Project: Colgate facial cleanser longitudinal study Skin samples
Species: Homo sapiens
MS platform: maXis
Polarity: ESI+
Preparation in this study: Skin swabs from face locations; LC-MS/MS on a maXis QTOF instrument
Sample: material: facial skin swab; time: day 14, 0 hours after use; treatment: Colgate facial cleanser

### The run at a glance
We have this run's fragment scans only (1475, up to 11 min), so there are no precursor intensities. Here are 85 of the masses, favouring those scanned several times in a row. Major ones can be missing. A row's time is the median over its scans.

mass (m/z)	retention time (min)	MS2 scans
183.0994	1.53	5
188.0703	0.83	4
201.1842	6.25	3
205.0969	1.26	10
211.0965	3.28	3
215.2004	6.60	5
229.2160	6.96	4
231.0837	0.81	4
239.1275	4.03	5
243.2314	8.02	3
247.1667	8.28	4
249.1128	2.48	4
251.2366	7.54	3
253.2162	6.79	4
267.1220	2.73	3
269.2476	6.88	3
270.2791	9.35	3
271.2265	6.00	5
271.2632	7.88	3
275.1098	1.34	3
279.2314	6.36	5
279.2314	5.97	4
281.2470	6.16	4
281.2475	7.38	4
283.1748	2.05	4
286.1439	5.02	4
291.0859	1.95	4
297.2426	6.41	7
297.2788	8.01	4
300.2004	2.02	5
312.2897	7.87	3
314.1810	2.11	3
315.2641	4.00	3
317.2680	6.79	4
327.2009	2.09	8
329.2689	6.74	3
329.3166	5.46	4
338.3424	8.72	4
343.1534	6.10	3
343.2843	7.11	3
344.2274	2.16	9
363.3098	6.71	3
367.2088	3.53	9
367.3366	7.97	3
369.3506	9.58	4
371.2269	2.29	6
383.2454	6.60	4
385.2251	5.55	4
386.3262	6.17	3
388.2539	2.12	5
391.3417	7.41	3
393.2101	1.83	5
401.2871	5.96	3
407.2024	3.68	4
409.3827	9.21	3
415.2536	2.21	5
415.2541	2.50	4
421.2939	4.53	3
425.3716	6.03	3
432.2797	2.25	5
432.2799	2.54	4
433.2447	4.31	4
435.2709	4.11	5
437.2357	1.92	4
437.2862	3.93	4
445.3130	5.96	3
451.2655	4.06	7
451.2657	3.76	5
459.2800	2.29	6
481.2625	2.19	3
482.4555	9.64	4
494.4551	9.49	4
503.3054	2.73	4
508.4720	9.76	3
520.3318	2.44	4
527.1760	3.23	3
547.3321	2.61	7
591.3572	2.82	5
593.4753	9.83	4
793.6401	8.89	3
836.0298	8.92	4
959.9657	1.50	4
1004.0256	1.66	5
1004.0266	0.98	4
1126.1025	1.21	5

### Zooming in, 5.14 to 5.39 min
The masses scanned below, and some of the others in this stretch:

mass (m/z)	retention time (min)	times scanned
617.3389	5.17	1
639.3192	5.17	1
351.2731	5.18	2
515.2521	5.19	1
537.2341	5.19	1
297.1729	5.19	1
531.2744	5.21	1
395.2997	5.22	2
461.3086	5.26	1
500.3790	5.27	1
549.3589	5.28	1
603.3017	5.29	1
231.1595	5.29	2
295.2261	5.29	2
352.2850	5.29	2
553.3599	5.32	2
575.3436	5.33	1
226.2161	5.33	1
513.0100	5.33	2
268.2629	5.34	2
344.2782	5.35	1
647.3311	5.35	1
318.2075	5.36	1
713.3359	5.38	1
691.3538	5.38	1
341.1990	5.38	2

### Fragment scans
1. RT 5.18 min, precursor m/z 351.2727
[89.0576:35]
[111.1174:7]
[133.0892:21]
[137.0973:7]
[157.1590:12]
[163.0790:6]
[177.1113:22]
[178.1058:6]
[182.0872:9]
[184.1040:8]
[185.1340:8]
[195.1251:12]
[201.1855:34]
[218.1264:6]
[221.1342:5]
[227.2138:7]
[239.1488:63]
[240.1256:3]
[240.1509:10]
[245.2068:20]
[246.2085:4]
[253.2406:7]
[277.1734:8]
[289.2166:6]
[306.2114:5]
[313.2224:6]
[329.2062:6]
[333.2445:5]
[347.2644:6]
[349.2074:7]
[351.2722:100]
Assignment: Tentative composition C18H39O6+.

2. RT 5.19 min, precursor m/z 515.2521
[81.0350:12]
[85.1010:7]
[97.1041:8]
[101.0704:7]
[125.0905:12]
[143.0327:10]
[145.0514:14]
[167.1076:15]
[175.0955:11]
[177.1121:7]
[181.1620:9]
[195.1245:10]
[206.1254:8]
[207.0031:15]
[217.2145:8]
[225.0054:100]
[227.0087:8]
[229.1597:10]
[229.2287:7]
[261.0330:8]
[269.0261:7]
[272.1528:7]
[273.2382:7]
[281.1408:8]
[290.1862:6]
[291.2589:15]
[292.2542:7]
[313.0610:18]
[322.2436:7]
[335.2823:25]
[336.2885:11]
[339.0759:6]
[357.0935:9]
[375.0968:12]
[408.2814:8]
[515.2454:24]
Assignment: C22H43O11S+; most likely C22H42O11S as [M+H]+. No structure assigned. A better scan would help confirm this. Estimated probability 0.72.
Annotated peaks: 85.1010 C6H13+ | 143.0327 C6H7O4+ | 167.1076 C10H15O2+ | 175.0955 C8H15O4+ | 177.1121 C8H17O4+ | 217.2145 C13H29O2+ | 225.0054 C6H9O7S+ | 229.1597 C16H21O+ | 281.1408 C12H25O5S+ | 375.0968 C12H23O11S+ (C10H20 lost) | 515.2454 C22H43O11S+ (precursor)

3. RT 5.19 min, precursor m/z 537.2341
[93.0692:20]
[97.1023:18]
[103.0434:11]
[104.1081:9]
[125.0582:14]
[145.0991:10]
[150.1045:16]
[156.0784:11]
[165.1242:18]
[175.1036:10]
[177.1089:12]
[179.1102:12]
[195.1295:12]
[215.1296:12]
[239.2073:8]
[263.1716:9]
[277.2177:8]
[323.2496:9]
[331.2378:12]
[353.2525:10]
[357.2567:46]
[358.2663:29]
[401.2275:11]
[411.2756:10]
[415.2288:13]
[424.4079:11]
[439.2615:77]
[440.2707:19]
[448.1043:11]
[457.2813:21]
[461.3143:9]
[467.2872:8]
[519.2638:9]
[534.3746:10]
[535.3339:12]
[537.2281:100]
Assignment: Comes out with scan 2, and together they fit one molecule, C22H42O11S, as [M+H]+ there and [M+Na]+ here. So this ion is probably C22H42NaO11S+.

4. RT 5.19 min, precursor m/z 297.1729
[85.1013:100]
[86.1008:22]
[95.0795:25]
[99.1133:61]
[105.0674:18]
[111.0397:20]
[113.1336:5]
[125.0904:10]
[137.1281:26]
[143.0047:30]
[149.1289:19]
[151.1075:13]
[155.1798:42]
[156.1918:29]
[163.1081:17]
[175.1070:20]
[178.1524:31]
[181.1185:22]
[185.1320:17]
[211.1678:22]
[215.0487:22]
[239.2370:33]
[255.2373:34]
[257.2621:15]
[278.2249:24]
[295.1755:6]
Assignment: Low-mass fragments fit 155.1798 C11H23+, 113.1336 C8H17+, 85.1013 C6H13+. No confident formula. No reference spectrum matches.

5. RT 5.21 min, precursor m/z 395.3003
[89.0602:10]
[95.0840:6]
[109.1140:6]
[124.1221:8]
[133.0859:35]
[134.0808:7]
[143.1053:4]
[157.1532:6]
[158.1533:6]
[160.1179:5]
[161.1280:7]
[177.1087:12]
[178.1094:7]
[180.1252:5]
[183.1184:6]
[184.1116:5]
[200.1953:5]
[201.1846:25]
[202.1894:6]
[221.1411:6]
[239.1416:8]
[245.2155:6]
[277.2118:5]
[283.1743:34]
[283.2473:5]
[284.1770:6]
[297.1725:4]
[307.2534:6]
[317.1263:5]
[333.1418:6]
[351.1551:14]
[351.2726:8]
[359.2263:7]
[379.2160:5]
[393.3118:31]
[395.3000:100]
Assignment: The ion is C20H43O7+. A better scan would help confirm this.

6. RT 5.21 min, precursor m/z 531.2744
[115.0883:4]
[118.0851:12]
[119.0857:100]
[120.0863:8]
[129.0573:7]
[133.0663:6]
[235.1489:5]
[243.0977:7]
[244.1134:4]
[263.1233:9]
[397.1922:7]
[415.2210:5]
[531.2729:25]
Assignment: Low-mass fragments fit 119.0857 C9H11+, 118.0851 C5H12NO2+. No confident formula. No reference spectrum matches.

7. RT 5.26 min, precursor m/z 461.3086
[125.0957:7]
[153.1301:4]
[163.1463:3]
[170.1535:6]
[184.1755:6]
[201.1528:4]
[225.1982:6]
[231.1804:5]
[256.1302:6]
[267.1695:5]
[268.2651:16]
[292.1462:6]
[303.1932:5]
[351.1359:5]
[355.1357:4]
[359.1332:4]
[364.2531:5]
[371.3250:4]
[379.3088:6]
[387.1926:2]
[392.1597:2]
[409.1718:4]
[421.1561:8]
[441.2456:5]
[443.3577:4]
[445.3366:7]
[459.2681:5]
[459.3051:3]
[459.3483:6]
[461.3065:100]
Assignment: Tentative composition C24H45O8+. Another ion of the same compound would help confirm this.

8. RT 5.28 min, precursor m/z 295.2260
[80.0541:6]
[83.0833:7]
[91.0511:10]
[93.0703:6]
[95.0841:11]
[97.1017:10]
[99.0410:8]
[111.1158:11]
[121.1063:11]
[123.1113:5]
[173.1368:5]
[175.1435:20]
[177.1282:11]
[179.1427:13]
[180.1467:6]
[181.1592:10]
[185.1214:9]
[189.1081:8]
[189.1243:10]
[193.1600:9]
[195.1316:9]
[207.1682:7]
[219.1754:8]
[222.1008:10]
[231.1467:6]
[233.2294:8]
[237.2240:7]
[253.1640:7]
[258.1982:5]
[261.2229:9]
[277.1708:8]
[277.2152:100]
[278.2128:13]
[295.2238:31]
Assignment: The ion is C18H31O3+. Estimated probability 1.00.
Annotated peaks: 93.0703 C7H9+ | 95.0841 C7H11+ | 97.1017 C7H13+ (C11H18O3 lost) | 111.1158 C8H15+ (C10H16O3 lost) | 177.1282 C12H17O+ (C6H14O2 lost) | 179.1427 C12H19O+ (C6H12O2 lost) | 181.1592 C12H21O+ (C6H10O2 lost) | 219.1754 C15H23O+ (C3H8O2 lost) | 277.2152 C18H29O2+ (H2O lost) | 295.2238 C18H31O3+ (precursor)

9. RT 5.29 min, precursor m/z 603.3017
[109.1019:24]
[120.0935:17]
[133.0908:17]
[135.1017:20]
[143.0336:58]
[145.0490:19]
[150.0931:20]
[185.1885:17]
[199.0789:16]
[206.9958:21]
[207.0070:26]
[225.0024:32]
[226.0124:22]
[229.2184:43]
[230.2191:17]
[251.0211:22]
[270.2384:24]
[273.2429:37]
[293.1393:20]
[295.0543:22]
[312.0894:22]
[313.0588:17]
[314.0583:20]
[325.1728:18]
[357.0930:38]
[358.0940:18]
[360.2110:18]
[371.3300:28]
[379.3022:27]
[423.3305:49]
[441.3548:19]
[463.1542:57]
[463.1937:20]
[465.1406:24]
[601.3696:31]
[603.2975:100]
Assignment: Low-mass fragments fit 135.1017 C6H15O3+, 109.1019 C8H13+. No confident formula. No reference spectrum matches.

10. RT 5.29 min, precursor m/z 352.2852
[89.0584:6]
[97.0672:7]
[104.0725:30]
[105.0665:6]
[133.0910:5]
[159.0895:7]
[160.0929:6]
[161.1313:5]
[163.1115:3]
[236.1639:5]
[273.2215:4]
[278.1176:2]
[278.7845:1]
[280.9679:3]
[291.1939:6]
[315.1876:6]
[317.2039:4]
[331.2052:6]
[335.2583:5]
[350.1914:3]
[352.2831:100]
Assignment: Tentative composition C21H38NO3+. A better scan would help confirm this.

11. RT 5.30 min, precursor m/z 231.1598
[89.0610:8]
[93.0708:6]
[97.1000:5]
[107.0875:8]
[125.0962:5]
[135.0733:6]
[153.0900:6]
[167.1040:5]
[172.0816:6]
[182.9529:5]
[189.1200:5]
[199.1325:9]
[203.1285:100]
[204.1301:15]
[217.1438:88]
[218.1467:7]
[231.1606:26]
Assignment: Tentatively 9-O-ethyl 1-O-methyl nonanedioate, CCOC(=O)CCCCCCCC(=O)OC (C12H22O4, [M+H]+). Estimated probability 0.62. Class: Fatty Acyls.
Ranked candidates for C12H22O4 [M+H]+: 9-O-ethyl 1-O-methyl nonanedioate, CCOC(=O)CCCCCCCC(=O)OC: 62% | something else: 38%
Annotated peaks: 93.0708 C7H9+ | 97.1000 C7H13+ (C5H10O4 lost) | 125.0962 C8H13O+ (C4H10O3 lost) | 153.0900 C9H13O2+ | 199.1325 C11H19O3+ (CH4O lost) | 203.1285 C10H19O4+ (C2H4 lost) | 217.1438 C11H21O4+ (CH2 lost) | 231.1606 C12H23O4+ (precursor)

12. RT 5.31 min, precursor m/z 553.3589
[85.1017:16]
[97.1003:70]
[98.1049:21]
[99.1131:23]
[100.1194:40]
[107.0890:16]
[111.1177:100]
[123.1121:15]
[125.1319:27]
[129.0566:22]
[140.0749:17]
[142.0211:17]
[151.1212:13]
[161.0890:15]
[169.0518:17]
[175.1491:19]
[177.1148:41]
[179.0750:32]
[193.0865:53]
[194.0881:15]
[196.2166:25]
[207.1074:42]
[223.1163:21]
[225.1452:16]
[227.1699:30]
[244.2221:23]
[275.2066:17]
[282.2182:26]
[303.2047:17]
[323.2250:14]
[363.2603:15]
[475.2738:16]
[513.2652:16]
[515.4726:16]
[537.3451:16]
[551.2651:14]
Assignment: Low-mass fragments fit 125.1319 C9H17+, 111.1177 C8H15+, 97.1003 C7H13+, 85.1017 C6H13+. No confident formula. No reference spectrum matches.

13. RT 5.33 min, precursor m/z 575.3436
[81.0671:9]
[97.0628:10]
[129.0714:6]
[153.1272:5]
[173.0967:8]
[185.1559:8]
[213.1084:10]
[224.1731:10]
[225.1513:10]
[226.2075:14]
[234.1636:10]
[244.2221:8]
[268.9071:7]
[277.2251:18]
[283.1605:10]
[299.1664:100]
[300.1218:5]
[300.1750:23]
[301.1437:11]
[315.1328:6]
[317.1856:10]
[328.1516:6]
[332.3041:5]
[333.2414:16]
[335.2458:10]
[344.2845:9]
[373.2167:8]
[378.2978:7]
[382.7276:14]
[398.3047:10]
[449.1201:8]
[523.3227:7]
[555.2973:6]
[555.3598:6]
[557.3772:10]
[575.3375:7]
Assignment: Tentative composition C29H51O11+. A better scan would help confirm this.

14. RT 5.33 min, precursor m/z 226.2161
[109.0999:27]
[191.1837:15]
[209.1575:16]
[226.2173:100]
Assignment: The ion is C14H28NO+.

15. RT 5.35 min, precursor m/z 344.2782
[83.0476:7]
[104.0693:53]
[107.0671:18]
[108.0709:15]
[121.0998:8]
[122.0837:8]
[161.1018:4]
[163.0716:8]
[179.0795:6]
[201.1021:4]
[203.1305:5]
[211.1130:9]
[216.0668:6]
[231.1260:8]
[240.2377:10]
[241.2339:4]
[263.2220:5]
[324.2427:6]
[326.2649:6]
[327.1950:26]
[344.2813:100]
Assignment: Tentative composition C19H38NO4+.

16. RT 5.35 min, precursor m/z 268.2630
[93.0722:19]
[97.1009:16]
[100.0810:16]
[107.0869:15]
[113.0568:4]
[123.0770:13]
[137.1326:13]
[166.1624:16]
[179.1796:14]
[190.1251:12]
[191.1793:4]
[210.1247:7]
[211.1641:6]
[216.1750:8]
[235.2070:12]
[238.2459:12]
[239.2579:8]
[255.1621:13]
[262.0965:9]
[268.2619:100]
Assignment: Tentative composition C17H34NO+. A better scan would help confirm this.

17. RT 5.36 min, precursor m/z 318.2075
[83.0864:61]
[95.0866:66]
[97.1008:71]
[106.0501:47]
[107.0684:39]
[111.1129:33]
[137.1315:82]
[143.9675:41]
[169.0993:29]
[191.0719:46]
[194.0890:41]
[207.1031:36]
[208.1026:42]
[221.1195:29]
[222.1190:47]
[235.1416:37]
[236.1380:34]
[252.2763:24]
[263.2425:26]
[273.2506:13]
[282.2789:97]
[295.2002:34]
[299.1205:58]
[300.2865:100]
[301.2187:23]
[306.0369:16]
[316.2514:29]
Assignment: Tentative composition C19H28NO3+. A better scan would help confirm this.

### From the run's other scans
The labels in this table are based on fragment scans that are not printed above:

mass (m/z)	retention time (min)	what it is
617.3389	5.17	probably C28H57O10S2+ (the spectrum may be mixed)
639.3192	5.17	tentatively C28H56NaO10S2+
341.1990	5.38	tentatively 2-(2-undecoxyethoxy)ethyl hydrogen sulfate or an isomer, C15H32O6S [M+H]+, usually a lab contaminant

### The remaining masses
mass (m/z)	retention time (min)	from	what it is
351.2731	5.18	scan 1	tentatively C18H39O6+
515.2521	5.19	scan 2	probably C22H42O11S [M+H]+
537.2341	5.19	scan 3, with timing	probably [M+Na]+ of the molecule that gives 515.2521 (C22H42O11S)
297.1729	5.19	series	likely a PEG-type polymer or detergent, one of a series 44.026 Da apart in neutral mass
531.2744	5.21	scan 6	unassigned
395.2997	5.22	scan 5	probably C20H43O7+
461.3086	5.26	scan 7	tentatively C24H45O8+
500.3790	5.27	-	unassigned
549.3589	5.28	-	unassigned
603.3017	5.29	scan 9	unassigned
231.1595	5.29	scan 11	tentatively 9-O-ethyl 1-O-methyl nonanedioate, C12H22O4 [M+H]+
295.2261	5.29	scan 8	C18H31O3+
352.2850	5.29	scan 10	tentatively C21H38NO3+
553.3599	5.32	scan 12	unassigned
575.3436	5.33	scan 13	tentatively C29H51O11+
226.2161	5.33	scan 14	probably C14H28NO+
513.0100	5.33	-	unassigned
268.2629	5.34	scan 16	tentatively C17H34NO+
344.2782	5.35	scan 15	tentatively C19H38NO4+
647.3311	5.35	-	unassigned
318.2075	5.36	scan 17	tentatively C19H28NO3+
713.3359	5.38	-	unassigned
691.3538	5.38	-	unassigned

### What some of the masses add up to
- At 5.19 min, 2 masses probably come from one molecule, C22H42O11S: 515.2521 [M+H]+ and 537.2341 [M+Na]+.